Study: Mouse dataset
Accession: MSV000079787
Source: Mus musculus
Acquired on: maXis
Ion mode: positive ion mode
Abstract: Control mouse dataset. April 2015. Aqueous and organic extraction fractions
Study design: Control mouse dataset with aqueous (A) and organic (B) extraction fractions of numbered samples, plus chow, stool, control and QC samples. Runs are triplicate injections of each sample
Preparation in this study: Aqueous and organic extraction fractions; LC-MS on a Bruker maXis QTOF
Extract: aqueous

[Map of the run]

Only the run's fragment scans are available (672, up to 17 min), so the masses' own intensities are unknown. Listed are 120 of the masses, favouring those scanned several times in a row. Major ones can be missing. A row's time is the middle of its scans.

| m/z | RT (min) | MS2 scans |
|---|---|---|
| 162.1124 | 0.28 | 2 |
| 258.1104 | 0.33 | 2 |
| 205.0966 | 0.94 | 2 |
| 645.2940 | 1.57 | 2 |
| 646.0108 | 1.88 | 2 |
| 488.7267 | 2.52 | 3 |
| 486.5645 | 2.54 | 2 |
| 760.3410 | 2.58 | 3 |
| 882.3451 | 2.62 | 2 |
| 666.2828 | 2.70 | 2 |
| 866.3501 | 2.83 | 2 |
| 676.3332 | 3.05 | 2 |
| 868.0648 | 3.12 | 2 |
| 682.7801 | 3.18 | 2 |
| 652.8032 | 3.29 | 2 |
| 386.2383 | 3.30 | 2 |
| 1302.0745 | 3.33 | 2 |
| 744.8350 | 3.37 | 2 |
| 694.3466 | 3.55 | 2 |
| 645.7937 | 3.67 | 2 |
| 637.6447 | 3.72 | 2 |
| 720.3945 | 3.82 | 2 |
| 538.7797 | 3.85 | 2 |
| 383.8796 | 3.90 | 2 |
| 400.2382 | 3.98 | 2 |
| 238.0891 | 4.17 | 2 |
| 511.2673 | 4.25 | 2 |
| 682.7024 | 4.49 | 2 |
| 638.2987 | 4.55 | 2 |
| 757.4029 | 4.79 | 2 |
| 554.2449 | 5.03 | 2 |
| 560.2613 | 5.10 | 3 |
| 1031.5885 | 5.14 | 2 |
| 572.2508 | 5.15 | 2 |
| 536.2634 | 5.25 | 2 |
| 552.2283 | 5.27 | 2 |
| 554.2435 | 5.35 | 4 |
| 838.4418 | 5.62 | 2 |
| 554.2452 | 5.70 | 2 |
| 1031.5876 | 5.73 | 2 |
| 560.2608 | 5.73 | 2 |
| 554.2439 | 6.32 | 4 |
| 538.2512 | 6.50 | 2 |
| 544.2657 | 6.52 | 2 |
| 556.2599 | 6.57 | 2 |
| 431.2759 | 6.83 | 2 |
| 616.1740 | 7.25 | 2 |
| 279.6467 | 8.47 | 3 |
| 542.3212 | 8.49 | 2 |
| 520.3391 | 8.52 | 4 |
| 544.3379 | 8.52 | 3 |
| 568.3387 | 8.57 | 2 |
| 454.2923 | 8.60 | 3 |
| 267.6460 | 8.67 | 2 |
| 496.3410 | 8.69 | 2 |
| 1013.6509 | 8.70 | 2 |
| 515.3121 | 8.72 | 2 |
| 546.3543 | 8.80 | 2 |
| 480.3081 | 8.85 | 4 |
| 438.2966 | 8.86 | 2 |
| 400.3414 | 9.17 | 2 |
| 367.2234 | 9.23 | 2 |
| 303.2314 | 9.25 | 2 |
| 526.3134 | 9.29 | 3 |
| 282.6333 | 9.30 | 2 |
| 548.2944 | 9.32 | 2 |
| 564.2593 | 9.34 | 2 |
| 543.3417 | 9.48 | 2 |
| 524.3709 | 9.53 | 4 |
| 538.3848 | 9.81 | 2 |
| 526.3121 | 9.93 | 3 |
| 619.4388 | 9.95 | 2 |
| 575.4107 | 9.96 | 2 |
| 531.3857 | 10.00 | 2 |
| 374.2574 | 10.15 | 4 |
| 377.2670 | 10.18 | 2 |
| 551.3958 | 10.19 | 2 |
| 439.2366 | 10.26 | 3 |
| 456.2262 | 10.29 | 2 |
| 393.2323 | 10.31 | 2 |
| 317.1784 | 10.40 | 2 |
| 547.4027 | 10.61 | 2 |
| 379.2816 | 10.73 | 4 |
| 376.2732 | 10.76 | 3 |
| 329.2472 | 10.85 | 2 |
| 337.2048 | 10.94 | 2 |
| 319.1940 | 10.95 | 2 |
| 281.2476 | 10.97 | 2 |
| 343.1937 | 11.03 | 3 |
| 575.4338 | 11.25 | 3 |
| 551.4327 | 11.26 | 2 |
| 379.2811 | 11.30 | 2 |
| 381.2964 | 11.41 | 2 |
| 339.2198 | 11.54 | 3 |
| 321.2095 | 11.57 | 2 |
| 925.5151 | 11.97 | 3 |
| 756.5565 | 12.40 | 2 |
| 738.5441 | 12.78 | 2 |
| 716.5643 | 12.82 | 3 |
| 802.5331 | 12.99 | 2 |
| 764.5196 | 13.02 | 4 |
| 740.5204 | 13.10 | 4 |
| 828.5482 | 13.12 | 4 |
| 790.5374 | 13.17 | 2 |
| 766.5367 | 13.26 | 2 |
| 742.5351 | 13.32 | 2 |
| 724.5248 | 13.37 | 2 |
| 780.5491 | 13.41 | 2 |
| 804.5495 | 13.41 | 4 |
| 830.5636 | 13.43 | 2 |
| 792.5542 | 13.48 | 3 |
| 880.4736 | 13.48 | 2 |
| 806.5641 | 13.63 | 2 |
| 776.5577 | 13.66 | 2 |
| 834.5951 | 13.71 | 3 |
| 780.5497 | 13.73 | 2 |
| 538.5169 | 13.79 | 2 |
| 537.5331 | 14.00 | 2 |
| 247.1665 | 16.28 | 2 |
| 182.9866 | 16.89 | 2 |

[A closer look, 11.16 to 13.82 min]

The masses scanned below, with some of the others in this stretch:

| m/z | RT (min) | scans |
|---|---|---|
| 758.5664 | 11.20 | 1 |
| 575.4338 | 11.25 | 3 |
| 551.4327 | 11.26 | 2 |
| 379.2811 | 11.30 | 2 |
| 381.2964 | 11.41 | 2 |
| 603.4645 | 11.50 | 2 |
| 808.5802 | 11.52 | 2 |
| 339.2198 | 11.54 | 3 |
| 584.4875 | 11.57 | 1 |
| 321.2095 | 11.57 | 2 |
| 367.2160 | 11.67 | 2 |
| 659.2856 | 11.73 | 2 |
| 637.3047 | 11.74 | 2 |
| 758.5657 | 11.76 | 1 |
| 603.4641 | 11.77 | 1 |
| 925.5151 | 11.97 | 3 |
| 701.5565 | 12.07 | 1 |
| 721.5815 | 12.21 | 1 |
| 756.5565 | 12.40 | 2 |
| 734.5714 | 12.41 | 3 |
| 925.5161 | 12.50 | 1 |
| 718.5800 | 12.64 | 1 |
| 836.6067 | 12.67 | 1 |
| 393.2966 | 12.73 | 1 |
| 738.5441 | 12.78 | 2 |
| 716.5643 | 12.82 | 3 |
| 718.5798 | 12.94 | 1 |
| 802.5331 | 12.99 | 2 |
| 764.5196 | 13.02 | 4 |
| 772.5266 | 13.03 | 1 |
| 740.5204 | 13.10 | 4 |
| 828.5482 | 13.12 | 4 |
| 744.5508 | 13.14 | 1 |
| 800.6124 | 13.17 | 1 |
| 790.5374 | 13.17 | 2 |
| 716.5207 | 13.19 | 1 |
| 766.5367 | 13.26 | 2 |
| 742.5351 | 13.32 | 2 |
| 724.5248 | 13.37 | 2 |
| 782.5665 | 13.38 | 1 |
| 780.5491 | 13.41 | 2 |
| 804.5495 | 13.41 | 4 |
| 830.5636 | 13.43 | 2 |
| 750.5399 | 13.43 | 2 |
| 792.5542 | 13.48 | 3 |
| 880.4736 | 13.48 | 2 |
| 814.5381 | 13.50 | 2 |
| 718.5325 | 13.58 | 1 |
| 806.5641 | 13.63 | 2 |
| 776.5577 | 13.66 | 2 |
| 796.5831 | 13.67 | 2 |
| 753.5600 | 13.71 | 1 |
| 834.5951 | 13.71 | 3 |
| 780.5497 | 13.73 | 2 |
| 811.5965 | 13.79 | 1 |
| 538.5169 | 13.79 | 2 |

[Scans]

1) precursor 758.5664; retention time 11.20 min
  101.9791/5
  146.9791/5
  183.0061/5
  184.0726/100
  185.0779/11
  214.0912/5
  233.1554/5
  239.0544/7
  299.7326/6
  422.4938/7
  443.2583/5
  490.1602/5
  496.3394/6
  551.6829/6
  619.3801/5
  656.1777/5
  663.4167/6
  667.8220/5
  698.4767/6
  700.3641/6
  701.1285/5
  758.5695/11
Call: [M+H]+ of PC 34:2, C42H80NO8P. Estimated probability 1.00.
Fragment ions: 184.0726: C5H15NO4P+ | 496.3394: C24H51NO7P+ | 758.5695: C42H81NO8P+ precursor

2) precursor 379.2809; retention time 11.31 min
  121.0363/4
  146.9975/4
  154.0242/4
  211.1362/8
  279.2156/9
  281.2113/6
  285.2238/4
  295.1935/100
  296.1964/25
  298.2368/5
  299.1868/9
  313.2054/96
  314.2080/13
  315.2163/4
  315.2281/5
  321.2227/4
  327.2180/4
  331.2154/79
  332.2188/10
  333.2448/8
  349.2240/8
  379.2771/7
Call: Composition C21H40NaO4+; not identified further. This ion alone may not settle the call. Some main peaks are unassigned, so the spectrum may be mixed.

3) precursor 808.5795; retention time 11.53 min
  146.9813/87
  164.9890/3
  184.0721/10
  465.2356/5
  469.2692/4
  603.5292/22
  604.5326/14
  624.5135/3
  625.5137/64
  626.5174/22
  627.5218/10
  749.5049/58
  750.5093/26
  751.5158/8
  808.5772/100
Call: Composition C44H84NNaO8P+; not identified further. Estimated probability 0.95. Likely class: Glycerophospholipids.
Fragment ions: 146.9813: C2H5NaO4P+ | 465.2356: C23H39NaO6P+ | 749.5049: C41H75NaO8P+ (loss of C3H9N) | 808.5772: C44H84NNaO8P+ precursor

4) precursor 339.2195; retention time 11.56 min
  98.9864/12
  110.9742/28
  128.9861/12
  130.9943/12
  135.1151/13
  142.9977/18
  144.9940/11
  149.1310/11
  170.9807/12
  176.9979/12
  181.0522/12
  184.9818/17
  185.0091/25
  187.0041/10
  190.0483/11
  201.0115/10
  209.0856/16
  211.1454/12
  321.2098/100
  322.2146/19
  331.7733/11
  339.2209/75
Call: Ranked ion formulas (unconfirmed): C16H35O5S+ 0.08. Neutral losses: H2O to 321.2098.

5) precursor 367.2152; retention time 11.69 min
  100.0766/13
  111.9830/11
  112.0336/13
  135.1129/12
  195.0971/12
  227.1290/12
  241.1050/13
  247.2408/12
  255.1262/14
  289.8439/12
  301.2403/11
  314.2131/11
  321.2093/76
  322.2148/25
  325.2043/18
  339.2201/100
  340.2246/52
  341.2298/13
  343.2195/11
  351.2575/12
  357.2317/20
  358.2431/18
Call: Neutral losses: CO to 339.2201, C2H2O to 325.2043, CH2O2 to 321.2093. Small ions: 100.0766 C5H10NO+.

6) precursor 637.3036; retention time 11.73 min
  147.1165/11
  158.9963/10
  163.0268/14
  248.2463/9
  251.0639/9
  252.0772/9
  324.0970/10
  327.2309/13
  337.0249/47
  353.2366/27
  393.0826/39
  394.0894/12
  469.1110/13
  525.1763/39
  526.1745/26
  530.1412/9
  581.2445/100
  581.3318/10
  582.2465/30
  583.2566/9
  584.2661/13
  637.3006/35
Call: Best ion formula, uncertain: C23H46N6NaO13+. This scan alone may not settle the call. Estimated probability 0.71.
Ranked candidates for C23H46N6O13 [M+Na]+: 0.17 Neomycin, NCC1OC(OC2C(CO)OC(OC3C(O)C(N)CC(N)C3OC3OC(CN)C(O)C(O)C3N)C2O)C(N)C(O)C1O | 0.83 none of these
Fragment ions: 147.1165: C11H15+ | 353.2366: C14H33N4O6+ | 469.1110: C11H22N6NaO13+ | 525.1763: C15H30N6NaO13+ | 637.3006: C23H46N6NaO13+ precursor

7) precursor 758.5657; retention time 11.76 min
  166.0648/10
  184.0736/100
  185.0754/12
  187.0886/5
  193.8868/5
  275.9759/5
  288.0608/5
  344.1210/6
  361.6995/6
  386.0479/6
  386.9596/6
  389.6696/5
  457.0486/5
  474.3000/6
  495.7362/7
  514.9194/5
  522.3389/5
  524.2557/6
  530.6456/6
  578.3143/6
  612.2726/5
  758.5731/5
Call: phosphatidylcholine; PC 34:2; C42H80NO8P; [M+H]+.
Fragment ions: 166.0648: C12H8N+ | 288.0608: C11H15NO6P+ | 474.3000: C24H45NO6P+ | 758.5731: C42H81NO8P+ precursor

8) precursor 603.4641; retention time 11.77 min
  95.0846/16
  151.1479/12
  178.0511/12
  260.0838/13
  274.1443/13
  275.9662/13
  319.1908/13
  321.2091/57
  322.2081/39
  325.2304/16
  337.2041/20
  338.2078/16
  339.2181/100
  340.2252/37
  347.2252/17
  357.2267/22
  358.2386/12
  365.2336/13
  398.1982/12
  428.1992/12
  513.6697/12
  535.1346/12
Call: Small ions: 151.1479 C11H19+.

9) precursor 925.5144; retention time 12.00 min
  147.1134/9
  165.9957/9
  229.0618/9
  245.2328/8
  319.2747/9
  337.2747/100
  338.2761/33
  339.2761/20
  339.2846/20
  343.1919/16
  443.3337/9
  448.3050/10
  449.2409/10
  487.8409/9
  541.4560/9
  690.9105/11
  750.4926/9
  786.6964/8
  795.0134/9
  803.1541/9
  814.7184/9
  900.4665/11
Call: Likely CCCCCC=CCC=CCCCCCCCC(=O)OCC(O)COP(=O)(O)OCC(O)COP(=O)(O)OCC(O)COC(=O)CCCCCCCC=CCC=CCCCCC or a close isomer (C45H82O15P2, [M+H]+). This scan alone may not settle the call. Estimated probability 0.71.
Ranked candidates for C45H82O15P2 [M+H]+: 0.30 CCCCCC=CCC=CCCCCCCCC(=O)OCC(O)COP(=O)(O)OCC(O)COP(=O)(O)OCC(O)COC(=O)CCCCCCCC=CCC=CCCCCC | 0.03 DLCL 36:4, CCCCCC=CC=CCCCCCCCCC(=O)OCC(O)COP(=O)(O)OCC(O)COP(=O)(O)OCC(O)COC(=O)CCCCCCCCC=CC=CCCCCC | 0.03 CCC=CC=CC=CCCCCCCCCCC(=O)OCC(O)COP(=O)(O)OCC(O)COP(=O)(O)OCC(O)COC(=O)CCCCCCCCCC=CCCCCCC | 0.03 CCCCCC=CCC=CCC=CCCCCC(=O)OCC(O)COP(=O)(O)OCC(O)COP(=O)(O)OCC(O)COC(=O)CCCCCCCC=CCCCCCCCC | 0.61 none of these
Fragment ions: 229.0618: C10H14O4P+ | 443.3337: C25H47O6+ | 541.4560: C36H61O3+

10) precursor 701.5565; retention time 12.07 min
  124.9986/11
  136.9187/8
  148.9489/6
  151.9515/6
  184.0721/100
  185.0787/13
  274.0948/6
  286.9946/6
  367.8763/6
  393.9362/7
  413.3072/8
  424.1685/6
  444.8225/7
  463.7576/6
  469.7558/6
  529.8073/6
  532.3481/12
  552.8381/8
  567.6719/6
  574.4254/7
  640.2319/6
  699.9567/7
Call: SM 34:2;O2, C39H77N2O6P, [M+H]+; sphingomyelin by its class-specific fragments.
Fragment ions: 184.0721: C5H15NO4P+ | 574.4254: C31H61NO6P+

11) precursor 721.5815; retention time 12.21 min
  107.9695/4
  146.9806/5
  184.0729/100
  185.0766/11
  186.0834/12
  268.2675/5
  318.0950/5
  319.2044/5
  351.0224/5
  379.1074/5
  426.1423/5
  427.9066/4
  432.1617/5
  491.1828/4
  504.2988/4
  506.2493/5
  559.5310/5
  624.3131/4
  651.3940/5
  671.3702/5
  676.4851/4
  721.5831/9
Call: Likely formula C39H81N2O7P ([M+H]+, ion C39H82N2O7P+). This scan alone may not settle the call. Estimated probability 0.71.
Fragment ions: 184.0729: C5H15NO4P+ | 721.5831: C39H82N2O7P+ precursor

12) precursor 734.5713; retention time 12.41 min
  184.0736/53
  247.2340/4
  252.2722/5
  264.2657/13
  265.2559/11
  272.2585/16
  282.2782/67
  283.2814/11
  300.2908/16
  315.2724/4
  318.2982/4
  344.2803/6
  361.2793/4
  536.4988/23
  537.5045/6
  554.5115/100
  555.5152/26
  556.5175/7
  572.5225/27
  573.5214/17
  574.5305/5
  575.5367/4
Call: [M+H]+ of C40H79NO10. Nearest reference: HexCer 34:0;O4; the fit is partial. Class: hexosylceramide.
Fragment ions: 264.2657: C18H34N+ | 272.2585: C16H34NO2+ | 282.2782: C18H36NO+ | 300.2908: C18H38NO2+ | 318.2982: C18H40NO3+ | 344.2803: C19H38NO4+ | 536.4988: C34H66NO3+ | 554.5115: C34H68NO4+

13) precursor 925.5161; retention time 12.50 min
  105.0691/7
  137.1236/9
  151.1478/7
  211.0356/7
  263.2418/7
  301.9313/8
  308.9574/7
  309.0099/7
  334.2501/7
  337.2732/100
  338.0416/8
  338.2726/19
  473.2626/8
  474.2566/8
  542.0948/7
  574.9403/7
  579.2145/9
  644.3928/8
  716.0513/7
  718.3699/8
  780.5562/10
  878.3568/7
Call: Tentatively CCCCCC=CCC=CCCCCCCCC(=O)OCC(O)COP(=O)(O)OCC(O)COP(=O)(O)OCC(O)COC(=O)CCCCCCCC=CCC=CCCCCC or a related isomer (C45H82O15P2, [M+H]+). Estimated probability 0.59. Likely class: Glycerophospholipids.
Ranked candidates for C45H82O15P2 [M+H]+: 0.45 CCCCCC=CCC=CCCCCCCCC(=O)OCC(O)COP(=O)(O)OCC(O)COP(=O)(O)OCC(O)COC(=O)CCCCCCCC=CCC=CCCCCC | 0.55 none of these
Fragment ions: 105.0691: C8H9+ | 151.1478: C11H19+ | 211.0356: C6H12O6P+ | 308.9574: C8H7O9P2+ | 337.2732: C21H37O3+ | 473.2626: C24H42O7P+

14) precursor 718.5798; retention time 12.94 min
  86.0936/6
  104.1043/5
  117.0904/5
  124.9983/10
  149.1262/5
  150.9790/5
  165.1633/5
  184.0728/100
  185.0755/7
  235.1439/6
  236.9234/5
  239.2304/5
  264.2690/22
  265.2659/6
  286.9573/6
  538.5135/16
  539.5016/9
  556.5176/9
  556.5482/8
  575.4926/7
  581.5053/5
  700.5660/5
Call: Neutral losses: C6H12O6 to 538.5135. Small ions: 165.1633 C12H21+.

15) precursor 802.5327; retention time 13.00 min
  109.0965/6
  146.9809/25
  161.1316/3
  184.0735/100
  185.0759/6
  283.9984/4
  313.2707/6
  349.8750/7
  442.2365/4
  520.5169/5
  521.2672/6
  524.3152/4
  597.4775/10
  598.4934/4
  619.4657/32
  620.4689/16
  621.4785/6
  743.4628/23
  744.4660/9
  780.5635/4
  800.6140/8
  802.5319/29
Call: Best ion formula, uncertain: C44H78NNaO8P+. Estimated probability 0.76. Likely class: Glycerophospholipids.
Fragment ions: 146.9809: C2H5NaO4P+ | 313.2707: C19H37O3+ | 521.2672: C28H42O7P+ | 743.4628: C41H69NaO8P+ (loss of C3H9N) | 802.5319: C44H78NNaO8P+ precursor

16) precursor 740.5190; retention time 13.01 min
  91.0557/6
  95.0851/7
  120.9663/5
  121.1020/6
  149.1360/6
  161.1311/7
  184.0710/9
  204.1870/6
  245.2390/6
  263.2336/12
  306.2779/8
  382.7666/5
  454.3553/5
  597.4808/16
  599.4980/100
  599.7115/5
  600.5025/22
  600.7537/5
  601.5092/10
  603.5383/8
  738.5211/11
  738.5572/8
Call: Composition C41H75NO8P+; not identified further. Estimated probability 0.97. Likely class: Glycerophospholipids.
Fragment ions: 95.0851: C7H11+ | 161.1311: C12H17+ | 306.2779: C20H36NO+ | 599.4980: C39H67O4+

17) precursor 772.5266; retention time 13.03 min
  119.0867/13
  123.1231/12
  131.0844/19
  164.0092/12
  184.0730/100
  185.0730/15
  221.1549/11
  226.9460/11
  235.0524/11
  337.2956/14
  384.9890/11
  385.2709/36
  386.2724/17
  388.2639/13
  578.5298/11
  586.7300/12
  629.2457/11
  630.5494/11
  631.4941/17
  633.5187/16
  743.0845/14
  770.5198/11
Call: Best ion formula, uncertain: C45H75NO7P+.
Fragment ions: 131.0844: C10H11+ | 164.0092: C4H7NO4P+ | 184.0730: C5H15NO4P+ | 388.2639: C27H34NO+ | 578.5298: C40H68NO+

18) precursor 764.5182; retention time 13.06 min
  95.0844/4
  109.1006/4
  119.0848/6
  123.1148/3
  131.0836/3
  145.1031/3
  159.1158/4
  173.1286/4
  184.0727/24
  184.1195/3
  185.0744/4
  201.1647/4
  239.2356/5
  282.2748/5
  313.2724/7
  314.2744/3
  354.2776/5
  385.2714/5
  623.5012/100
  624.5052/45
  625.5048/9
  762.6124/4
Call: Composition C43H75NO8P+; not identified further. Estimated probability 0.99. Likely class: Glycerophospholipids.
Fragment ions: 95.0844: C7H11+ | 119.0848: C9H11+ | 159.1158: C12H15+ | 184.0727: C5H15NO4P+ | 239.2356: C16H31O+ | 313.2724: C19H37O3+ | 623.5012: C41H67O4+

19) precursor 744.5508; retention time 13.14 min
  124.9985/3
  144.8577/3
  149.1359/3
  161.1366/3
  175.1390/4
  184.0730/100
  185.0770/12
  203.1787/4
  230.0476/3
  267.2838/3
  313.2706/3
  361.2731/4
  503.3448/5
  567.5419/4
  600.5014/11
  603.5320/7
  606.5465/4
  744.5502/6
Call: Composition C41H79NO8P+; not identified further. Estimated probability 0.98. Likely class: Glycerophospholipids.
Fragment ions: 184.0730: C5H15NO4P+ | 203.1787: C15H23+ | 503.3448: C27H52O6P+ | 603.5320: C39H71O4+ | 744.5502: C41H79NO8P+ precursor

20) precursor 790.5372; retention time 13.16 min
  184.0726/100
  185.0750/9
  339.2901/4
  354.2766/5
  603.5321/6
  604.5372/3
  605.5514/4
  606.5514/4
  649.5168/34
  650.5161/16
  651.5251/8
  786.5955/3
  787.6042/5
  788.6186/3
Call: Composition C45H77NO8P+; not identified further. Estimated probability 1.00. Likely class: Glycerophospholipids.
Fragment ions: 184.0726: C5H15NO4P+ | 603.5321: C39H71O4+ | 649.5168: C43H69O4+

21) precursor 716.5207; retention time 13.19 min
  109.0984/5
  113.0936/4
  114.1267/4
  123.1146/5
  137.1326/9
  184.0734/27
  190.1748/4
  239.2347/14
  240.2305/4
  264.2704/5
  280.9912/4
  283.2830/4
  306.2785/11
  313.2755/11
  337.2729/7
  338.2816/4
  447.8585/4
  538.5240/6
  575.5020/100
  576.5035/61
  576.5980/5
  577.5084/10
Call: Composition C39H75NO8P+; not identified further. Estimated probability 1.00. Likely class: Glycerophospholipids.
Fragment ions: 137.1326: C10H17+ | 184.0734: C5H15NO4P+ | 239.2347: C16H31O+ | 240.2305: C15H30NO+ | 306.2785: C20H36NO+ | 313.2755: C22H35N+• | 337.2729: C21H37O3+ | 575.5020: C37H67O4+

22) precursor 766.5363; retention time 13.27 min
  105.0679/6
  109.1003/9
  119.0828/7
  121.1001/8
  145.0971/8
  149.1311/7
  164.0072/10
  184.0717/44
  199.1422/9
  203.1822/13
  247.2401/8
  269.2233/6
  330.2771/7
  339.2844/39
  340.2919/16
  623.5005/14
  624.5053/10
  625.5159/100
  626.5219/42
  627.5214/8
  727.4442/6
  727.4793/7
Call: Composition C43H77NO8P+; not identified further. Estimated probability 0.99. Likely class: Glycerophospholipids.
Fragment ions: 109.1003: C8H13+ | 121.1001: C9H13+ | 149.1311: C11H17+ | 184.0717: C5H15NO4P+ | 247.2401: C18H31+ | 330.2771: C22H36NO+ | 625.5159: C41H69O4+

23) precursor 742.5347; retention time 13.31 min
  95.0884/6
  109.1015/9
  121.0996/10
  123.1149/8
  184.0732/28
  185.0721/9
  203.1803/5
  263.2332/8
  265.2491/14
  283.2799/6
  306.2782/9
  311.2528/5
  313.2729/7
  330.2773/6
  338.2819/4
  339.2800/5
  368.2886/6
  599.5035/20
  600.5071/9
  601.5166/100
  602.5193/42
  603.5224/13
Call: Composition C41H77NO8P+; not identified further. Estimated probability 0.99. Likely class: Glycerophospholipids.
Fragment ions: 109.1015: C8H13+ | 121.0996: C9H13+ | 184.0732: C5H15NO4P+ | 203.1803: C15H23+ | 306.2782: C20H36NO+ | 313.2729: C19H37O3+ | 330.2773: C22H36NO+ | 368.2886: C18H43NO4P+ | 599.5035: C39H67O4+ | 601.5166: C39H69O4+

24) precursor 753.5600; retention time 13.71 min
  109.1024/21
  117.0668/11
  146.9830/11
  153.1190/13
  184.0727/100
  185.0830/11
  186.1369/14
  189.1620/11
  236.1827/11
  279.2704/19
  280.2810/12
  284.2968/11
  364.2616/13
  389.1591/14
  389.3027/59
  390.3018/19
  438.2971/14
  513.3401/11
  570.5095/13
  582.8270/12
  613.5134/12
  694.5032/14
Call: Unknown.

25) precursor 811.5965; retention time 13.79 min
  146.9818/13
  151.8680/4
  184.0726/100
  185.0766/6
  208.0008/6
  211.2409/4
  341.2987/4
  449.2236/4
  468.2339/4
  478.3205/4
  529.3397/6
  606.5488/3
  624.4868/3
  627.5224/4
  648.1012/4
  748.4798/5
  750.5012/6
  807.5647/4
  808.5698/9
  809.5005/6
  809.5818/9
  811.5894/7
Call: Likely formula C45H83N2O8P ([M+H]+, ion C45H84N2O8P+). Estimated probability 0.76. Likely class: Glycerophospholipids.
Fragment ions: 184.0726: C5H15NO4P+ | 529.3397: C27H50N2O6P+ | 811.5894: C45H84N2O8P+ precursor

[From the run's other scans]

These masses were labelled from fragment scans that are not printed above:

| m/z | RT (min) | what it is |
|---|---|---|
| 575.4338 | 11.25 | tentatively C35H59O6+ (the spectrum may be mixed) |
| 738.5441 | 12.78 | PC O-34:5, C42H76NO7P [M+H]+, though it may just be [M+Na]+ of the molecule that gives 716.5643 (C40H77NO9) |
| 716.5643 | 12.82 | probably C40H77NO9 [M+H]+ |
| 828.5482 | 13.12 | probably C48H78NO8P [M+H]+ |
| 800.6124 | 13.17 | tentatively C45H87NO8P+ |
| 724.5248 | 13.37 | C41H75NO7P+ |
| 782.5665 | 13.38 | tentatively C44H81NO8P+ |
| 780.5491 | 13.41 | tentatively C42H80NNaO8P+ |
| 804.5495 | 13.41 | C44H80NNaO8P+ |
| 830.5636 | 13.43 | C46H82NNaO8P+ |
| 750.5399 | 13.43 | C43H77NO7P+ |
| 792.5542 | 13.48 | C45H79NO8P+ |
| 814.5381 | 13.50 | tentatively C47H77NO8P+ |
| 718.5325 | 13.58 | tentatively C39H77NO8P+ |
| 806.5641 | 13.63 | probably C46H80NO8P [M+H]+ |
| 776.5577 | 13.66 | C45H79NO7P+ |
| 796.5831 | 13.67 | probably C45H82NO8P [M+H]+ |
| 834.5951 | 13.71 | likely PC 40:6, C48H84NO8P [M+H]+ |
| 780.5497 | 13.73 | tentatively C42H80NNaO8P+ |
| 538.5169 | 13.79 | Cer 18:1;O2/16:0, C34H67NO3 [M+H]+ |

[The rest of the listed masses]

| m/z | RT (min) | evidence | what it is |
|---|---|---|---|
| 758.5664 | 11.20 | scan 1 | PC 34:2, C42H80NO8P [M+H]+ |
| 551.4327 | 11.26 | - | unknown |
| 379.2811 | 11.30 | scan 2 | probably C21H40NaO4+ (the spectrum may be mixed) |
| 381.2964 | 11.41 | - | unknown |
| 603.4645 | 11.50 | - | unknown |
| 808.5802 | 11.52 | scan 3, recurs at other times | C44H84NNaO8P+ (perhaps background, or a peak's tail) |
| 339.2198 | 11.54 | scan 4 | unknown |
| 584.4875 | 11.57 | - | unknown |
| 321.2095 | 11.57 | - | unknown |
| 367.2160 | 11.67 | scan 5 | unknown |
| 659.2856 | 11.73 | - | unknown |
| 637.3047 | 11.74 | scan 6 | tentatively C23H46N6NaO13+ |
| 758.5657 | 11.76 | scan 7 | PC 34:2, C42H80NO8P [M+H]+ |
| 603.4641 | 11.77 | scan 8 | unknown |
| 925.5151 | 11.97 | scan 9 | likely CCCCCC=CCC=CCCCCCCCC(=O)OCC(O)COP(=O)(O)OCC(O)COP(=O)(O)OCC(O)COC(=O)CCCCCCCC=CCC=CCCCCC or an isomer, C45H82O15P2 [M+H]+ |
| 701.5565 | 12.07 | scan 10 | SM 34:2;O2, C39H77N2O6P [M+H]+ |
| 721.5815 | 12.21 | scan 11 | probably C39H81N2O7P [M+H]+ |
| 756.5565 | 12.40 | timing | probably [M+Na]+ of the molecule that gives 734.5714 (tentatively HexCer 34:0;O4 or an isomer) |
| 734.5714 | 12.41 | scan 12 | tentatively HexCer 34:0;O4 or an isomer, C40H79NO10 [M+H]+ |
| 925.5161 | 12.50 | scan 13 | tentatively CCCCCC=CCC=CCCCCCCCC(=O)OCC(O)COP(=O)(O)OCC(O)COP(=O)(O)OCC(O)COC(=O)CCCCCCCC=CCC=CCCCCC or an isomer, C45H82O15P2 [M+H]+ |
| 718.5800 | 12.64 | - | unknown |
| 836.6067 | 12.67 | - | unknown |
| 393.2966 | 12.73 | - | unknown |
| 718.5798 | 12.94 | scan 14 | unknown |
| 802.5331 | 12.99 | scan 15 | tentatively C44H78NNaO8P+ |
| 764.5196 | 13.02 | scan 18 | C43H75NO8P+ |
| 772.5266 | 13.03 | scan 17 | tentatively C45H75NO7P+ |
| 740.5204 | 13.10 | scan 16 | C41H75NO8P+ |
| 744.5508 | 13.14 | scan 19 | C41H79NO8P+ |
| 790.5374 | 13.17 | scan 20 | C45H77NO8P+ |
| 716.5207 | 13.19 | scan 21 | C39H75NO8P+ |
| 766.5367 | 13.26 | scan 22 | C43H77NO8P+ |
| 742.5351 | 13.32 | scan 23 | C41H77NO8P+ |
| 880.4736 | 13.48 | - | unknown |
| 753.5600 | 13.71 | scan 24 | unknown |
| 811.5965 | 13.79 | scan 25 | probably C45H83N2O8P [M+H]+ |

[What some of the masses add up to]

- At 12.41 min, 2 masses probably come from one molecule, tentatively HexCer 34:0;O4 or an isomer (C40H79NO10): 734.5714 [M+H]+ and 756.5565 [M+Na]+.